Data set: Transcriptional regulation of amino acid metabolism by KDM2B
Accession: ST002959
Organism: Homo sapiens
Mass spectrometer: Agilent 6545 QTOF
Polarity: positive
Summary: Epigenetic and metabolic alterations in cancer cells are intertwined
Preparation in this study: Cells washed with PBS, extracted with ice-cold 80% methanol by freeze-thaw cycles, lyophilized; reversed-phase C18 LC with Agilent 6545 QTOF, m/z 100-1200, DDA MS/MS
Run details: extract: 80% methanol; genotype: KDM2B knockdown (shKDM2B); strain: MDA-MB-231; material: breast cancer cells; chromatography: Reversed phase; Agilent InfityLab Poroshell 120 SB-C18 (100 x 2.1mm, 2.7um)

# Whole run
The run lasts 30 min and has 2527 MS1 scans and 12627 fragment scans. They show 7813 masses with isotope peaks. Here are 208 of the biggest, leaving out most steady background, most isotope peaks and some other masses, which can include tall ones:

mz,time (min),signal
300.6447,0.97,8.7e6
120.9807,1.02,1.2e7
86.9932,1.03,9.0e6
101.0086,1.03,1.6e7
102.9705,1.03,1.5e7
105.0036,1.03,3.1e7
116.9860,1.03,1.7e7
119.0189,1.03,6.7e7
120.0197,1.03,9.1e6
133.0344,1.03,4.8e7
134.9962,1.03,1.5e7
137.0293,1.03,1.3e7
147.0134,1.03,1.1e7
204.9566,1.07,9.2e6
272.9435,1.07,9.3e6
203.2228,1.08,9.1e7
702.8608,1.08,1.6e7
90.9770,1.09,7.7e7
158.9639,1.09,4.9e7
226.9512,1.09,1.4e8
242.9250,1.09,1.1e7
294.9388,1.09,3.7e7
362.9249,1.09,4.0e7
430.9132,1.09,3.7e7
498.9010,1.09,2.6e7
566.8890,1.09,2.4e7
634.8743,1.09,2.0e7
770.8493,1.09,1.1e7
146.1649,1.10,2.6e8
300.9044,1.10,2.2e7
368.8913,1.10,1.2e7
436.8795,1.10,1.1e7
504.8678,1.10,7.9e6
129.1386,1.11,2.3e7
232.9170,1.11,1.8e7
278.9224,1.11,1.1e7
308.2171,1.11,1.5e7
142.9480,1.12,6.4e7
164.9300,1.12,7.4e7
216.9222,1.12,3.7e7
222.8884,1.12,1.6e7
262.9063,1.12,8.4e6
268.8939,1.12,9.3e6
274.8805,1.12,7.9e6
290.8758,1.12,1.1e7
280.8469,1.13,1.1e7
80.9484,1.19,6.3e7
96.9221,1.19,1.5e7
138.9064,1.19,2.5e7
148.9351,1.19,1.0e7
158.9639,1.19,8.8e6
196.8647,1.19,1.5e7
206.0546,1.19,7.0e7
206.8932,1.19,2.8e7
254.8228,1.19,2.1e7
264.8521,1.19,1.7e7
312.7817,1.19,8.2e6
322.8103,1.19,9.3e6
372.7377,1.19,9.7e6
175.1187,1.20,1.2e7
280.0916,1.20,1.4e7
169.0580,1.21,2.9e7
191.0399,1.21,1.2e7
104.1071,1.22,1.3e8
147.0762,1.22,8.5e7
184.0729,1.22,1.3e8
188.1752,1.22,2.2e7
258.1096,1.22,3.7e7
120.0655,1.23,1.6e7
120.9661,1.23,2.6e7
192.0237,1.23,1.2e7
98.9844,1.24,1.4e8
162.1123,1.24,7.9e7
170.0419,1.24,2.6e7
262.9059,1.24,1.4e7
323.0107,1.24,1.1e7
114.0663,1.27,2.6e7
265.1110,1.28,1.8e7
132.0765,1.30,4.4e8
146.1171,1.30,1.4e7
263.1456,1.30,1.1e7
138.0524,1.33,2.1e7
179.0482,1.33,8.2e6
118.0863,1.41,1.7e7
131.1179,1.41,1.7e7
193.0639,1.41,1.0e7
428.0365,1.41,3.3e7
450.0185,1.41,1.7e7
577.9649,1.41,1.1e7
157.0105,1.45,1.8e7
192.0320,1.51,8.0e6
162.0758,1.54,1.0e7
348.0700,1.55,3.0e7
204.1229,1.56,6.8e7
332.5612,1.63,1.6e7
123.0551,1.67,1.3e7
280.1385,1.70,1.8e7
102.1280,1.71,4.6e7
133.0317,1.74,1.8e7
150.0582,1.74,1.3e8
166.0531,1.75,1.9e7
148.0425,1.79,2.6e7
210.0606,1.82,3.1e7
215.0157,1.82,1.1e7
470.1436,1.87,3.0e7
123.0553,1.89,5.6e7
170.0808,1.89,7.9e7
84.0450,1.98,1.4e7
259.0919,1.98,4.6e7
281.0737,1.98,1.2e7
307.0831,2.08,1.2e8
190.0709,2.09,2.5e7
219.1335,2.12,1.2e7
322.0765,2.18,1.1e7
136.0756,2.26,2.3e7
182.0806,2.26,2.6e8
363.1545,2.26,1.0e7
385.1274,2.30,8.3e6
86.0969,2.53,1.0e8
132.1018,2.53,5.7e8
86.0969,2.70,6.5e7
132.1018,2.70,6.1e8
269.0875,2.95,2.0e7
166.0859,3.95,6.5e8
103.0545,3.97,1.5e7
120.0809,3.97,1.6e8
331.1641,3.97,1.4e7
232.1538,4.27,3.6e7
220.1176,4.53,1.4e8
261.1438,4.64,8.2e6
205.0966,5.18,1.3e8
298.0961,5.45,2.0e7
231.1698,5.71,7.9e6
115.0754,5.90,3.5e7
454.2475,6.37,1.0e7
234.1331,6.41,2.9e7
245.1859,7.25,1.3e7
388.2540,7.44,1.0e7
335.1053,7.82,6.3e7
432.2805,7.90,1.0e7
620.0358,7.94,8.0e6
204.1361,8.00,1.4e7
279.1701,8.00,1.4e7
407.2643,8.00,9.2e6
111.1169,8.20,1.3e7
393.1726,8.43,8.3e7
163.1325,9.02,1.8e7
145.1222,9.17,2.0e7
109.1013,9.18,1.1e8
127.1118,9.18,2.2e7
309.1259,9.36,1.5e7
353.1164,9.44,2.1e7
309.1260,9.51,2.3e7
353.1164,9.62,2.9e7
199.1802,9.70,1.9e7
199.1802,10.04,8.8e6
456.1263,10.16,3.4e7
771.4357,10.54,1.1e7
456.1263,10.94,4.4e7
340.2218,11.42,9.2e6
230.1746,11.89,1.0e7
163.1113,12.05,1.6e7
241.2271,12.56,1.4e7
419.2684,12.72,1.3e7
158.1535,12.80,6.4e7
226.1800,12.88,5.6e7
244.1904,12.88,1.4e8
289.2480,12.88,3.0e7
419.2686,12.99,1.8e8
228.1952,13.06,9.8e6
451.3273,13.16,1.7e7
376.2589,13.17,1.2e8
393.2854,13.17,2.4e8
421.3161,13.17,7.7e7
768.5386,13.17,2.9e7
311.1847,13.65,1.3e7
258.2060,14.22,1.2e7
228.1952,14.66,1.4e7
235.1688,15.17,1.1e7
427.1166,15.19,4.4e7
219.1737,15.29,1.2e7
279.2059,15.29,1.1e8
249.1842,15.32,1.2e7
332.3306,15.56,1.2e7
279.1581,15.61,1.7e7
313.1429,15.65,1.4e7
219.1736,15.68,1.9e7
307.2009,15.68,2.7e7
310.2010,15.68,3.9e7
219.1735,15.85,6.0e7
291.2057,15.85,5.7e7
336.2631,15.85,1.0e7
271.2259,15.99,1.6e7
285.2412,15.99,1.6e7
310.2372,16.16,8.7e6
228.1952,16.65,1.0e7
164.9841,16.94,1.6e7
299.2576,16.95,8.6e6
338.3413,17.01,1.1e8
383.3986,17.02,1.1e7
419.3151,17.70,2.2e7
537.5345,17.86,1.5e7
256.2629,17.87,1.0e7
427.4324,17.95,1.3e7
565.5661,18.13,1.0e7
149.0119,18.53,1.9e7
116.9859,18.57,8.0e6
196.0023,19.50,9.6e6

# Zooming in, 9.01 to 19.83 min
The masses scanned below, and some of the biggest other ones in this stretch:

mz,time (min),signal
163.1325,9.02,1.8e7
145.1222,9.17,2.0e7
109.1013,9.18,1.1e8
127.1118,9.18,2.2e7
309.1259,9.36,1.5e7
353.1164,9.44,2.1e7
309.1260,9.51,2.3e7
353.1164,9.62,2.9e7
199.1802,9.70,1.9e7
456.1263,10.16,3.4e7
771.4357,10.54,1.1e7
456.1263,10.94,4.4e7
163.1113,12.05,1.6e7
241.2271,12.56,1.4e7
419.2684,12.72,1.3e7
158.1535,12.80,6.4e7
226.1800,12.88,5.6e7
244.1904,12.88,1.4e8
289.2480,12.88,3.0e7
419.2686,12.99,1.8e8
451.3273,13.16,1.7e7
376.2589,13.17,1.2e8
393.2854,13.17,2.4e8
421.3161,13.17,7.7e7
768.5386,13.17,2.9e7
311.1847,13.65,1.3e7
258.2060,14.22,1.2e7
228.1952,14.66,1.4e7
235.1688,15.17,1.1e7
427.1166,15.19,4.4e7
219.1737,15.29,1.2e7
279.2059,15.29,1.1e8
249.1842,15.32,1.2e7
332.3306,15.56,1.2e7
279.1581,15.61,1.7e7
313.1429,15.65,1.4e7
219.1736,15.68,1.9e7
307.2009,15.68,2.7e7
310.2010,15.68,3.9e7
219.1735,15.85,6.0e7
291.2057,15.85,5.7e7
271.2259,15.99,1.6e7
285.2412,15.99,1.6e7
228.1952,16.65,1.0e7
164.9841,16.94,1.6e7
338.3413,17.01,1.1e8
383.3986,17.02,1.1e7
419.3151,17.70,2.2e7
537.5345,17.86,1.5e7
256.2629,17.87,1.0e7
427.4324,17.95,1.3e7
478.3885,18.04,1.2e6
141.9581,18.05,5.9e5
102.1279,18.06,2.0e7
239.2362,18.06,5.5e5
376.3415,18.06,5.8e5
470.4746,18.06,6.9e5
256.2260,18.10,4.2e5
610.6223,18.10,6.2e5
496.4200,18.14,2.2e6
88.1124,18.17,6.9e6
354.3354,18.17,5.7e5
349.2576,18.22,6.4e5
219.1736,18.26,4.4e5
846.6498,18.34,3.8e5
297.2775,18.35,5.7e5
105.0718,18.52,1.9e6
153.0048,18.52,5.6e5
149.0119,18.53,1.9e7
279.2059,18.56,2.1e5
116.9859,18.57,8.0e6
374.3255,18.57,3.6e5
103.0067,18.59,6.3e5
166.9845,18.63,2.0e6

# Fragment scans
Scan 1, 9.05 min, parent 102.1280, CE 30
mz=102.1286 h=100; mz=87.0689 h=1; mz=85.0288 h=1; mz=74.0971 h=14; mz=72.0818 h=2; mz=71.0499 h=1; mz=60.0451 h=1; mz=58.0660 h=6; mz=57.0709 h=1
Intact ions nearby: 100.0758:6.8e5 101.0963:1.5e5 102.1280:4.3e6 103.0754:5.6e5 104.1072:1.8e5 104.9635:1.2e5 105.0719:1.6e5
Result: [M+H]+ of C6H15N, probably Triethylamine, CCN(CC)CC. Confidence 0.76. Likely class: Organonitrogen compounds.
Ranked candidates for C6H15N [M+H]+:
76% Triethylamine, CCN(CC)CC
24% other
Peak formulas, by exact mass:
102.1286 C6H16N+ precursor
74.0971 C4H12N+ (loss of C2H4)
72.0818 C4H10N+ (loss of C2H6)
58.0660 C3H8N+ (loss of C3H8)
57.0709 C4H9+ (loss of C2H7N)

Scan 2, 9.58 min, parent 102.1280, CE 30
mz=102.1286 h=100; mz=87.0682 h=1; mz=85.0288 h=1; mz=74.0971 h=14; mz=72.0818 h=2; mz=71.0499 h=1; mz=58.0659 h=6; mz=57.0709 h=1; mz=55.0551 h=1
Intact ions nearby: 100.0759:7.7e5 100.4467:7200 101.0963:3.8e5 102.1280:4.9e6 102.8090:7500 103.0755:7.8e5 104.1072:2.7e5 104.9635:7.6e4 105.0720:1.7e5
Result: [M+H]+ of C6H15N, probably Triethylamine, CCN(CC)CC. Confidence 0.77. Likely class: Organonitrogen compounds.
Ranked candidates for C6H15N [M+H]+:
77% Triethylamine, CCN(CC)CC
23% other
Peak formulas, by exact mass:
102.1286 C6H16N+ precursor
74.0971 C4H12N+ (loss of C2H4)
72.0818 C4H10N+ (loss of C2H6)
58.0659 C3H8N+ (loss of C3H8)
57.0709 C4H9+ (loss of C2H7N)

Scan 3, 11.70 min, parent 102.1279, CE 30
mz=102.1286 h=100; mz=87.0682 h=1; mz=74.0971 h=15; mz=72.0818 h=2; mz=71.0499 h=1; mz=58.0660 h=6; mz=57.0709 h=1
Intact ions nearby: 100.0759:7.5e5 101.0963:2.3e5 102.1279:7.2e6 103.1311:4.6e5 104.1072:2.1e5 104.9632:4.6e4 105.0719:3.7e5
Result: [M+H]+ of C6H15N, probably Triethylamine, CCN(CC)CC. Confidence 0.77. Likely class: Organonitrogen compounds.
Ranked candidates for C6H15N [M+H]+:
77% Triethylamine, CCN(CC)CC
23% other
Peak formulas, by exact mass:
102.1286 C6H16N+ precursor
74.0971 C4H12N+ (loss of C2H4)
72.0818 C4H10N+ (loss of C2H6)
58.0660 C3H8N+ (loss of C3H8)
57.0709 C4H9+ (loss of C2H7N)

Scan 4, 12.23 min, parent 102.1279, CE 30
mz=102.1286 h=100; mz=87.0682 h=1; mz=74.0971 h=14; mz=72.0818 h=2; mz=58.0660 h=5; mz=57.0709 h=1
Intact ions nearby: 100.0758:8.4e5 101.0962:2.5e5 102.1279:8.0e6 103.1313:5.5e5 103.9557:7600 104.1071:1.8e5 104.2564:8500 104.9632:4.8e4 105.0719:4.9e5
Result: [M+H]+ of C6H15N, probably Triethylamine, CCN(CC)CC. Confidence 0.78. Likely class: Organonitrogen compounds.
Ranked candidates for C6H15N [M+H]+:
78% Triethylamine, CCN(CC)CC
22% other
Peak formulas, by exact mass:
102.1286 C6H16N+ precursor
74.0971 C4H12N+ (loss of C2H4)
72.0818 C4H10N+ (loss of C2H6)
58.0660 C3H8N+ (loss of C3H8)
57.0709 C4H9+ (loss of C2H7N)

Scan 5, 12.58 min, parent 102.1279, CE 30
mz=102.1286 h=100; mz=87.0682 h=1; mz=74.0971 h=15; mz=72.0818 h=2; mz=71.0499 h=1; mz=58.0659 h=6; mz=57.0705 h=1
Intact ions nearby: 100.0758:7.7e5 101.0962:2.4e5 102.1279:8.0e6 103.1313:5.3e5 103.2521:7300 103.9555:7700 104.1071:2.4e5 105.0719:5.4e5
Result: [M+H]+ of C6H15N, probably Triethylamine, CCN(CC)CC. Confidence 0.77. Likely class: Organonitrogen compounds.
Ranked candidates for C6H15N [M+H]+:
77% Triethylamine, CCN(CC)CC
23% other
Peak formulas, by exact mass:
102.1286 C6H16N+ precursor
74.0971 C4H12N+ (loss of C2H4)
72.0818 C4H10N+ (loss of C2H6)
58.0659 C3H8N+ (loss of C3H8)
57.0705 C4H9+ (loss of C2H7N)

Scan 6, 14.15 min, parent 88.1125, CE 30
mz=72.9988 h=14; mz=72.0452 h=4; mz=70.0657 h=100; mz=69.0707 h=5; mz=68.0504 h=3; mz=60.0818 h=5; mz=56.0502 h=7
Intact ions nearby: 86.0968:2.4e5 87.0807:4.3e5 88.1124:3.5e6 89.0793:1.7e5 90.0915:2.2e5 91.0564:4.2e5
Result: No formula scored well. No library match.

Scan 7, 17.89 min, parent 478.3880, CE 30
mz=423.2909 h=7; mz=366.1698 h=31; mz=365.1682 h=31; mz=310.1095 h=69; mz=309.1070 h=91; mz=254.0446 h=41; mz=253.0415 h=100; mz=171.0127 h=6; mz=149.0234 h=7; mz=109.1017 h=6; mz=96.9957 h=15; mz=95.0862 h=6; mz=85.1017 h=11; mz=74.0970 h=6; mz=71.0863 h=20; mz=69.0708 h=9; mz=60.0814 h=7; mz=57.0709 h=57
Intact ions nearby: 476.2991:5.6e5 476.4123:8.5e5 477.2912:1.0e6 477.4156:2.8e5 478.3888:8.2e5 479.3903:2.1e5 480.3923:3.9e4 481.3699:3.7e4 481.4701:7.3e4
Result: By mass alone: 109.1017 C8H13+, 95.0862 C7H11+, 85.1017 C6H13+, 74.0970 C4H12N+, 71.0863 C5H11+, 60.0814 C3H10N+. No formula scored well. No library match.

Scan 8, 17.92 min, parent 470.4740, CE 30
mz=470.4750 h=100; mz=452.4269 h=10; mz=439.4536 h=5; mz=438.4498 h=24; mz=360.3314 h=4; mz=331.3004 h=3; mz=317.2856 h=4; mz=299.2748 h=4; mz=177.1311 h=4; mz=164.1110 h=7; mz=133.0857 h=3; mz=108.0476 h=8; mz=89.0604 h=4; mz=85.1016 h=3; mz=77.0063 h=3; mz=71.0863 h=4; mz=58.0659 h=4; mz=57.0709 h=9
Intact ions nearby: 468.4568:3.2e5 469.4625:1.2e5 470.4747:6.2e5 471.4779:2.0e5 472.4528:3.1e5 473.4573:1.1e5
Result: Neutral losses: CH4O to 438.4498. By mass alone: 89.0604 C4H9O2+, 85.1016 C6H13+, 71.0863 C5H11+, 58.0659 C3H8N+. No formula scored well. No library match.

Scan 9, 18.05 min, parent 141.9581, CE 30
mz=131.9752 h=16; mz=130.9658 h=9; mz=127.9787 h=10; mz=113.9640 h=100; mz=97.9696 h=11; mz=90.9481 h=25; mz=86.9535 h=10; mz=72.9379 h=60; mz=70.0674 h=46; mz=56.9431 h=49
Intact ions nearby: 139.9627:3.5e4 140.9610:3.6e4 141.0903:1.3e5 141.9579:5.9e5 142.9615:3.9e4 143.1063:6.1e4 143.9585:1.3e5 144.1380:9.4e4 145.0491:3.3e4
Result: Reads as inorganic or metal-containing ion. Confidence 0.80.

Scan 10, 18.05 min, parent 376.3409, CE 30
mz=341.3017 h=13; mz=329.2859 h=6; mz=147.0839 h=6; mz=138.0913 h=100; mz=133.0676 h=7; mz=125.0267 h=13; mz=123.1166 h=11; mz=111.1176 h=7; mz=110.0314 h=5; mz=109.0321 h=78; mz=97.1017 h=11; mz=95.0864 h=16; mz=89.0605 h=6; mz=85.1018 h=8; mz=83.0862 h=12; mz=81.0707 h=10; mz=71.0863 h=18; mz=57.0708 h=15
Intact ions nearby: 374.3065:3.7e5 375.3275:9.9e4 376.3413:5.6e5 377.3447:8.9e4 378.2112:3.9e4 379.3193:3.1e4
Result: Ion formula C21H46NO4+; adduct and structure open. Confidence 1.00. Likely class: Glycerolipids.
Peak formulas, by exact mass:
123.1166 C9H15+
111.1176 C8H15+
97.1017 C7H13+
95.0864 C7H11+
85.1018 C6H13+
83.0862 C6H11+
81.0707 C6H9+
71.0863 C5H11+
57.0708 C4H9+

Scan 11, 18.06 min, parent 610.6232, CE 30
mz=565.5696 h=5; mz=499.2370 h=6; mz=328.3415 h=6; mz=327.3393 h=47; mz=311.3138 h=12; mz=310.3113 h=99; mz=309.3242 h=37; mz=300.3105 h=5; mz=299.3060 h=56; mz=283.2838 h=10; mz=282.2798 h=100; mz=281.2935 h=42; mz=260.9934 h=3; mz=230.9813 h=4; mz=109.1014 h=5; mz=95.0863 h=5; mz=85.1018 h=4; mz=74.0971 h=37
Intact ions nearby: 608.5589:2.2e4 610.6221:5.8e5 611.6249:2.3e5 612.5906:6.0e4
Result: Ion formula C38H80N3O2+; adduct and structure open. This ion alone may not settle the call. Confidence 0.98.
Peak formulas, by exact mass:
565.5696 C36H73N2O2+ (loss of C2H7N)
327.3393 C20H43N2O+
310.3113 C20H40NO+
299.3060 C18H39N2O+
282.2798 C18H36NO+
109.1014 C8H13+
95.0863 C7H11+
74.0971 C4H12N+

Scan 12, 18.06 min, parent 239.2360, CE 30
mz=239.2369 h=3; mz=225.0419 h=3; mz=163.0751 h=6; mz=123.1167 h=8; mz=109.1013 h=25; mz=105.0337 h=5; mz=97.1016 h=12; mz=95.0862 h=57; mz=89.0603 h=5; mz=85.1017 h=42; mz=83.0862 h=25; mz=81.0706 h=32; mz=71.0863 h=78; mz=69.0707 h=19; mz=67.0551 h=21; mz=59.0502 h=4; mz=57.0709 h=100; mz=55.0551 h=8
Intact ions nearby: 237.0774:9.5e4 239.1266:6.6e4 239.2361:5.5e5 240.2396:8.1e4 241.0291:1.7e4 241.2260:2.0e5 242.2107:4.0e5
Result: Ion formula C16H31O+; adduct and structure open. Confidence 1.00. Likely class: Fatty Acyls.
Peak formulas, by exact mass:
239.2369 C16H31O+ precursor
123.1167 C9H15+
109.1013 C8H13+
97.1016 C7H13+
95.0862 C7H11+
85.1017 C6H13+
83.0862 C6H11+
81.0706 C6H9+
71.0863 C5H11+
69.0707 C5H9+
67.0551 C5H7+
59.0502 C3H7O+
57.0709 C4H9+
55.0551 C4H7+

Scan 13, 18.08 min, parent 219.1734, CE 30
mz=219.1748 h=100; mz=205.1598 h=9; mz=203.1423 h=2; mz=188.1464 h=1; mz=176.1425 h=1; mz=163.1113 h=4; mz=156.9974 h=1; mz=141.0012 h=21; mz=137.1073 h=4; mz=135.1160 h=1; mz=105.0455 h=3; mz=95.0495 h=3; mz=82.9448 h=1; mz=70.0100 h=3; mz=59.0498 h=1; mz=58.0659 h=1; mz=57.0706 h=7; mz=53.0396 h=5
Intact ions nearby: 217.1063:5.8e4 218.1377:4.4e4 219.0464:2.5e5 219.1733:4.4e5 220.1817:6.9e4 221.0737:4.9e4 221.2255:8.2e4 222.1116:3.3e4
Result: Best ion formula, uncertain: C15H23O+.

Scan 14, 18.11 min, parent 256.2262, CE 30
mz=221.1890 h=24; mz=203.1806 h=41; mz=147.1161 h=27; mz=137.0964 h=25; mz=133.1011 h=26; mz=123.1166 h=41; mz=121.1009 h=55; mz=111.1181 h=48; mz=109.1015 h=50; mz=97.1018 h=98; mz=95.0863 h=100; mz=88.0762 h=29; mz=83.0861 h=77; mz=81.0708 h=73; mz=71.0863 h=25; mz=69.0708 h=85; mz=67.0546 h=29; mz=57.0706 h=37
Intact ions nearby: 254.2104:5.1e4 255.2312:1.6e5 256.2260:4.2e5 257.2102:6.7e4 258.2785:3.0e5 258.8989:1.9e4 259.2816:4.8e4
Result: Level 3: related to FA 14:1, with +CH3N (+29.0265 Da). Ion C15H30NO2+, neutral C15H29NO2. The scaffold is a hypothesis.
Peak formulas, by exact mass:
123.1166 C9H15+
121.1009 C9H13+
111.1181 C8H15+
109.1015 C8H13+
97.1018 C7H13+
95.0863 C7H11+
88.0762 C4H10NO+
83.0861 C6H11+
81.0708 C6H9+
71.0863 C5H11+
69.0708 C5H9+
67.0546 C5H7+
57.0706 C4H9+

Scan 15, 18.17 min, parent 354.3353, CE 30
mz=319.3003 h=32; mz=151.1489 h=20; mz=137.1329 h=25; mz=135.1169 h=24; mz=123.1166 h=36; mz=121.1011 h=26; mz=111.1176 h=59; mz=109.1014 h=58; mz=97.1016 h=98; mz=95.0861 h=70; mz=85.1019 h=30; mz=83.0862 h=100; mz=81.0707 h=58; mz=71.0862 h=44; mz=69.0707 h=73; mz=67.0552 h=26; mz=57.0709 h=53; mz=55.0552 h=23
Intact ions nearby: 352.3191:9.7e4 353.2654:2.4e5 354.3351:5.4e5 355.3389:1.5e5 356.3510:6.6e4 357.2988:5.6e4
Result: Ion formula C22H44NO2+; adduct and structure open. Confidence 1.00.
Peak formulas, by exact mass:
319.3003 C22H39O+ (loss of H2O + NH3)
151.1489 C11H19+
137.1329 C10H17+
135.1169 C10H15+
123.1166 C9H15+
121.1011 C9H13+
111.1176 C8H15+
109.1014 C8H13+
97.1016 C7H13+
95.0861 C7H11+
85.1019 C6H13+
83.0862 C6H11+
81.0707 C6H9+
71.0862 C5H11+
69.0707 C5H9+
67.0552 C5H7+
57.0709 C4H9+
55.0552 C4H7+

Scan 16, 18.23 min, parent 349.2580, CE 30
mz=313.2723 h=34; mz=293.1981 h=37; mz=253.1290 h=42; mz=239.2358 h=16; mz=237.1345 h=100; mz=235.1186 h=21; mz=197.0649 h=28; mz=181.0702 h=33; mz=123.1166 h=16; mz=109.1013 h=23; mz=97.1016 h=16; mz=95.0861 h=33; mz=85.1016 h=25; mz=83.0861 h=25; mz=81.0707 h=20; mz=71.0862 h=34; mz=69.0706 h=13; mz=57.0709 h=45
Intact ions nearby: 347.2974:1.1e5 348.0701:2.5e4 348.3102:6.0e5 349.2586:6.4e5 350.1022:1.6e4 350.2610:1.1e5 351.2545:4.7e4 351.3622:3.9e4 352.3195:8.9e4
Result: Neutral losses: C4H8 to 293.1981. By mass alone: 123.1166 C9H15+, 109.1013 C8H13+, 97.1016 C7H13+, 95.0861 C7H11+, 85.1016 C6H13+, 83.0861 C6H11+, 81.0707 C6H9+, 71.0862 C5H11+, 69.0706 C5H9+. No formula scored well. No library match.

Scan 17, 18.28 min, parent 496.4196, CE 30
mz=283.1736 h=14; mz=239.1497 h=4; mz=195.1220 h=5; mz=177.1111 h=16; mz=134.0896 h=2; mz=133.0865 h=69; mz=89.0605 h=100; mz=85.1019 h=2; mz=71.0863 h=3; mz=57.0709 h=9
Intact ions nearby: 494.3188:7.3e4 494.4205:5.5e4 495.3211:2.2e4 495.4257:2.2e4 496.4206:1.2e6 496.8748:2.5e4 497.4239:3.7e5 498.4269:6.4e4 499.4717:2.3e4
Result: C26H58NO7+; most likely C26H54O7 as [M+NH4]+. No structure assigned. Confidence 0.90. Likely class: Organooxygen compounds.
Peak formulas, by exact mass:
239.1497 C10H23O6+
57.0709 C4H9+

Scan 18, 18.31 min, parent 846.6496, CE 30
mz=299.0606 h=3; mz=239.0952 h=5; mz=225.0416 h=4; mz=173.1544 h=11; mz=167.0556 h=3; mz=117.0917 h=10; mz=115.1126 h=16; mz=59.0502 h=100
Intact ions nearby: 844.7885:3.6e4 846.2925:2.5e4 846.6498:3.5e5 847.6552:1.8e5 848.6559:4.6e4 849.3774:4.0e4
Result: By mass alone: 173.1544 C10H21O2+, 117.0917 C6H13O2+, 115.1126 C7H15O+. No formula scored well. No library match.

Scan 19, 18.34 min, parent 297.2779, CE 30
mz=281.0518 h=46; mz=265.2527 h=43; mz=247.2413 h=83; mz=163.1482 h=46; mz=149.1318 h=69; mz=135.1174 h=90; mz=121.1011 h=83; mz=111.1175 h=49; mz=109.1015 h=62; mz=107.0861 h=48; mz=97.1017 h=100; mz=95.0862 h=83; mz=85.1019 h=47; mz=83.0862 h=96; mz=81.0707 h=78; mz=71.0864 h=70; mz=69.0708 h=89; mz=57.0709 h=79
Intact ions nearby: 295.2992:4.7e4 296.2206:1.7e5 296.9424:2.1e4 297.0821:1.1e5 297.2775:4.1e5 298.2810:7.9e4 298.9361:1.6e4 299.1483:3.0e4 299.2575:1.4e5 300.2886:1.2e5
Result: Tentatively the lipid FA 18:1 methyl ester (C19H36O2, [M+H]+). Confidence 0.63.
Peak formulas, by exact mass:
265.2527 C18H33O+ (loss of CH4O)
163.1482 C12H19+
135.1174 C10H15+
121.1011 C9H13+
111.1175 C8H15+
109.1015 C8H13+
107.0861 C8H11+
97.1017 C7H13+
95.0862 C7H11+
85.1019 C6H13+
83.0862 C6H11+
81.0707 C6H9+
71.0864 C5H11+
69.0708 C5H9+
57.0709 C4H9+

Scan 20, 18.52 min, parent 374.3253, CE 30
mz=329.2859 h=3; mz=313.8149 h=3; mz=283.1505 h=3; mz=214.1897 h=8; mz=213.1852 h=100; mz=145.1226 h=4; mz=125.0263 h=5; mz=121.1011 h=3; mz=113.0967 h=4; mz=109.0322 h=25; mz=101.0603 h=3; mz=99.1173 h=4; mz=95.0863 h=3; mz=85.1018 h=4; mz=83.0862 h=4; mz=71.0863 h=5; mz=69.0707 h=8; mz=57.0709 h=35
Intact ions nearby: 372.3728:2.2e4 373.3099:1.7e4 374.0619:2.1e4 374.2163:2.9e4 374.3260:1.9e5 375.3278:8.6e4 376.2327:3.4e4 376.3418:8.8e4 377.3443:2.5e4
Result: C21H44NO4+; most likely C21H40O4 as [M+NH4]+. No structure assigned. Confidence 0.99. Likely class: Fatty Acyls.
Ranked candidates for C21H40O4 [M+NH4]+:
24% CCCCC(CC)C(=O)OCC(C)(C)COC(=O)C(CC)CCCC
5% 1-(2-ethylhexanoyloxy)pentyl 2-ethylhexanoate, CCCCC(OC(=O)C(CC)CCCC)OC(=O)C(CC)CCCC
3% CCCC(CCC)C(=O)OCC(C)(C)COC(=O)C(CCC)CCC (in silico)
68% other
Peak formulas, by exact mass:
213.1852 C13H25O2+
145.1226 C8H17O2+
99.1173 C7H15+
85.1018 C6H13+
83.0862 C6H11+
71.0863 C5H11+
69.0707 C5H9+
57.0709 C4H9+

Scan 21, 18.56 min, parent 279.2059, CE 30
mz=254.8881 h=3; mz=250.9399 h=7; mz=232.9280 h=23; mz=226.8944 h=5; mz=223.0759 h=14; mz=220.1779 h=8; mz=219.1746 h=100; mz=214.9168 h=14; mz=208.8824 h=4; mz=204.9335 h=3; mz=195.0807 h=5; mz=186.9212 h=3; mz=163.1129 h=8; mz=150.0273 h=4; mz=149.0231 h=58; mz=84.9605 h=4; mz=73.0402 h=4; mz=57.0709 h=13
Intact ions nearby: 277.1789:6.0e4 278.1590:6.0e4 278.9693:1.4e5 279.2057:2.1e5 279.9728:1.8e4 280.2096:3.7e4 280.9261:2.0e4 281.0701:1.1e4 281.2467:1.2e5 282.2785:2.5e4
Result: Best ion formula, uncertain: C16H27N2O2+. The call may need more than this one scan. Confidence 0.82.
Ranked candidates for C16H26N2O2 [M+H]+:
13% CN(Cc1cc(C(C)(C)C)c(O)c(C(C)(C)C)c1)N=O (in silico)
9% (3,5-ditert-butyl-4-hydroxyphenyl)methylurea, CC(C)(C)c1cc(CNC(N)=O)cc(C(C)(C)C)c1O
78% other
Peak formulas, by exact mass:
219.1746 C15H23O+ (loss of CH4N2O)
163.1129 C11H15O+
57.0709 C4H9+

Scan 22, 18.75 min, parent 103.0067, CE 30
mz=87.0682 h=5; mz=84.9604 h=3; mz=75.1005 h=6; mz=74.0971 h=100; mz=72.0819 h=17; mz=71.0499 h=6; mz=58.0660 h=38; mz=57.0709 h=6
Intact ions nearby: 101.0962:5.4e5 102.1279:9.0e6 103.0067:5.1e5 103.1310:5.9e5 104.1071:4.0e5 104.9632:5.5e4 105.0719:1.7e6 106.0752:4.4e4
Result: No formula scored well. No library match. The spectrum may be mixed.

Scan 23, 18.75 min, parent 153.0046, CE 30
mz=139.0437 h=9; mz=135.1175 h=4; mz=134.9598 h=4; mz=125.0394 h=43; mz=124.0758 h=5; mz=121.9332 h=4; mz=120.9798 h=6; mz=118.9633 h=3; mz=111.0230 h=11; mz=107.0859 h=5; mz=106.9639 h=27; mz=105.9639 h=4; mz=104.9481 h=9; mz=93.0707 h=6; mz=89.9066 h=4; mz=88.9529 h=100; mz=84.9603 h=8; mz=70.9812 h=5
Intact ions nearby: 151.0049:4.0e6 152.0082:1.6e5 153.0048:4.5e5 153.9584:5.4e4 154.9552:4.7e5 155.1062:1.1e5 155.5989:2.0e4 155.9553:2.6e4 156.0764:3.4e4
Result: Neutral losses: C2H6O to 106.9639. No formula scored well. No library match.

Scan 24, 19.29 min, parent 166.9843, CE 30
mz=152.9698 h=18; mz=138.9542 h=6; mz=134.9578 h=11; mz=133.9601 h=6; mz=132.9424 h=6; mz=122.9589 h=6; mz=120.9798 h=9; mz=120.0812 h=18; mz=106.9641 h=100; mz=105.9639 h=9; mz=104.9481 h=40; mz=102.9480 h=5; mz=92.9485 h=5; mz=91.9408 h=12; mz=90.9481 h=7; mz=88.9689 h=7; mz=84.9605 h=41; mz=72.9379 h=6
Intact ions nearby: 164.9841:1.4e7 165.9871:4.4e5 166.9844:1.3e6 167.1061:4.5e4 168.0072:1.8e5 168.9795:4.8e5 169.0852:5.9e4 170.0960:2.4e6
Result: Reads as inorganic or metal-containing ion. Confidence 0.80.

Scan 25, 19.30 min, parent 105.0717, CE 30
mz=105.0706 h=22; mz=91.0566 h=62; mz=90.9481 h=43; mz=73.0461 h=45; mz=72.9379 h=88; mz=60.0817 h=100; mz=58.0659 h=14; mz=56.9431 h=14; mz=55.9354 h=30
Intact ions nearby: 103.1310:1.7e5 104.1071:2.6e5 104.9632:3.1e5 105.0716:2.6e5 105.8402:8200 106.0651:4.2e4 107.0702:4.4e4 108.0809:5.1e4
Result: Neutral losses: CH4O to 73.0461. No formula scored well. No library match. The spectrum may be mixed.

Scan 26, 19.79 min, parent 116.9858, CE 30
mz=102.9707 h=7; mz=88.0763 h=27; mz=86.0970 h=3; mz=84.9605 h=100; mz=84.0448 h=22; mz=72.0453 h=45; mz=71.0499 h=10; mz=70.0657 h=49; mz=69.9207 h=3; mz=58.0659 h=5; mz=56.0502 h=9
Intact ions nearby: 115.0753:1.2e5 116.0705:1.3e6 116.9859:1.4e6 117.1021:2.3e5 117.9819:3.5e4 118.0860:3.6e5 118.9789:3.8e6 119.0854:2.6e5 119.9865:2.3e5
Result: Neutral losses: CH4O to 84.9605. No formula scored well. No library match.

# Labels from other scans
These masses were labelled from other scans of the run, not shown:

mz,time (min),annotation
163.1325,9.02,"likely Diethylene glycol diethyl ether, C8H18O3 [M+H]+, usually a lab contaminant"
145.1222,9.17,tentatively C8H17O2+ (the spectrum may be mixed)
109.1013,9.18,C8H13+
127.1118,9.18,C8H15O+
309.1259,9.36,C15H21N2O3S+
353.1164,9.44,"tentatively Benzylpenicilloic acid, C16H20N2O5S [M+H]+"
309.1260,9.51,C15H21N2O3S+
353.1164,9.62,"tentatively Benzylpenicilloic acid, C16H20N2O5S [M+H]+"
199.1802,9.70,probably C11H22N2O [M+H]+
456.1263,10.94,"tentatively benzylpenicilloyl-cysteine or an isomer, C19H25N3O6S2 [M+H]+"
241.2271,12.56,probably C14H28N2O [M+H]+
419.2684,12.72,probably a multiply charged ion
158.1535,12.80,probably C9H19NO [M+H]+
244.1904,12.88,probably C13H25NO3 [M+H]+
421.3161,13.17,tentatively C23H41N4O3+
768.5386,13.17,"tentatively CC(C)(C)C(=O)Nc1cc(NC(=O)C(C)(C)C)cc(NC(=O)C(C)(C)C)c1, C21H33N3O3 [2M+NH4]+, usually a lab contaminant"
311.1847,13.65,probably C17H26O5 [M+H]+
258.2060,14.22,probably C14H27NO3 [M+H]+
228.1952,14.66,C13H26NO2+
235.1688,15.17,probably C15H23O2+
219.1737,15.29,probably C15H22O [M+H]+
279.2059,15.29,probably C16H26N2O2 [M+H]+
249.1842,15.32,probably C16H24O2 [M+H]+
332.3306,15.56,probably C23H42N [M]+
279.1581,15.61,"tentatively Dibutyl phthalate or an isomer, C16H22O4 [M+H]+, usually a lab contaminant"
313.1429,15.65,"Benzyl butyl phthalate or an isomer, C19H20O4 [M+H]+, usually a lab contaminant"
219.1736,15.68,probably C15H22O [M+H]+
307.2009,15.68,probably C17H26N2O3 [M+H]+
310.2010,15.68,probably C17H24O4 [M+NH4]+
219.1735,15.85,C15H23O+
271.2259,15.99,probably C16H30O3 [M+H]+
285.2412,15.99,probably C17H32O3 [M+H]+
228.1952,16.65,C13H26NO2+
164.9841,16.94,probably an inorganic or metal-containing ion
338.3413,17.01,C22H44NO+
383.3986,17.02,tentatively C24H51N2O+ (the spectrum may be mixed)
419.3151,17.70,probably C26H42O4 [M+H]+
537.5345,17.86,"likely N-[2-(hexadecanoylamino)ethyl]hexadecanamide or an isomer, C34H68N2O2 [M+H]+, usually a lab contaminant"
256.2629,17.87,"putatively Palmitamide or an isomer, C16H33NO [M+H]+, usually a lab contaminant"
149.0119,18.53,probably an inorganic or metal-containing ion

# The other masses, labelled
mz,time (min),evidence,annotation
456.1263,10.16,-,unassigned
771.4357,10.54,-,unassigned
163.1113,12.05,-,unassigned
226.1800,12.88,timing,probably [M+H-H2O]+ of the molecule that gives 244.1904 (C13H25NO3)
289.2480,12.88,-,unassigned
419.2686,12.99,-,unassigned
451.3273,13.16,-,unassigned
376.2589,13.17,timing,"probably [M+H]+ of the molecule that gives 768.5386 (C21H33N3O3), usually a lab contaminant"
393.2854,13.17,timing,"probably [M+NH4]+ of the molecule that gives 768.5386 (C21H33N3O3), usually a lab contaminant"
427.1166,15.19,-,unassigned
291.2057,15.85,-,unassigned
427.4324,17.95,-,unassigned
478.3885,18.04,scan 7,unassigned
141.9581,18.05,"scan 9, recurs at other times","probably an inorganic or metal-containing ion (perhaps background, or a peak's tail)"
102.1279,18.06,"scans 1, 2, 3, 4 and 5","likely Triethylamine, C6H15N [M+H]+, usually a lab contaminant"
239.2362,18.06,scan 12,C16H31O+
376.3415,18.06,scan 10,C21H46NO4+
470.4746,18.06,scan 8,unassigned
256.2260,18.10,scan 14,C15H30NO2+
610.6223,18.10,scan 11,probably C38H80N3O2+
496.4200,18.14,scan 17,"probably C26H54O7 [M+NH4]+, in a PEG-type series, so probably a contaminant"
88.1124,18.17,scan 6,unassigned
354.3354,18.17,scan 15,C22H44NO2+
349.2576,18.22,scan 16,unassigned
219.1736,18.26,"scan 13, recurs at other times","tentatively C15H23O+ (perhaps background, or a peak's tail)"
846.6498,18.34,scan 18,unassigned
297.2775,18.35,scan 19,"tentatively FA 18:1 methyl ester, C19H36O2 [M+H]+"
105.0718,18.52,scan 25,unassigned
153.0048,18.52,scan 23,unassigned
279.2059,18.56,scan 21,tentatively C16H27N2O2+
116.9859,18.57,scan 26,unassigned
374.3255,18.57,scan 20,probably C21H40O4 [M+NH4]+
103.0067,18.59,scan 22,unassigned
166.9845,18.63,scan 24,probably an inorganic or metal-containing ion

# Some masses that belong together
- At 12.88 min, 2 masses probably come from one molecule, C13H25NO3: 244.1904 [M+H]+ and 226.1800 [M+H-H2O]+.
- At 13.17 min, 3 masses probably come from one molecule, tentatively CC(C)(C)C(=O)Nc1cc(NC(=O)C(C)(C)C)cc(NC(=O)C(C)(C)C)c1 (C21H33N3O3), usually a lab contaminant: 768.5386 [2M+NH4]+, 376.2589 [M+H]+ and 393.2854 [M+NH4]+.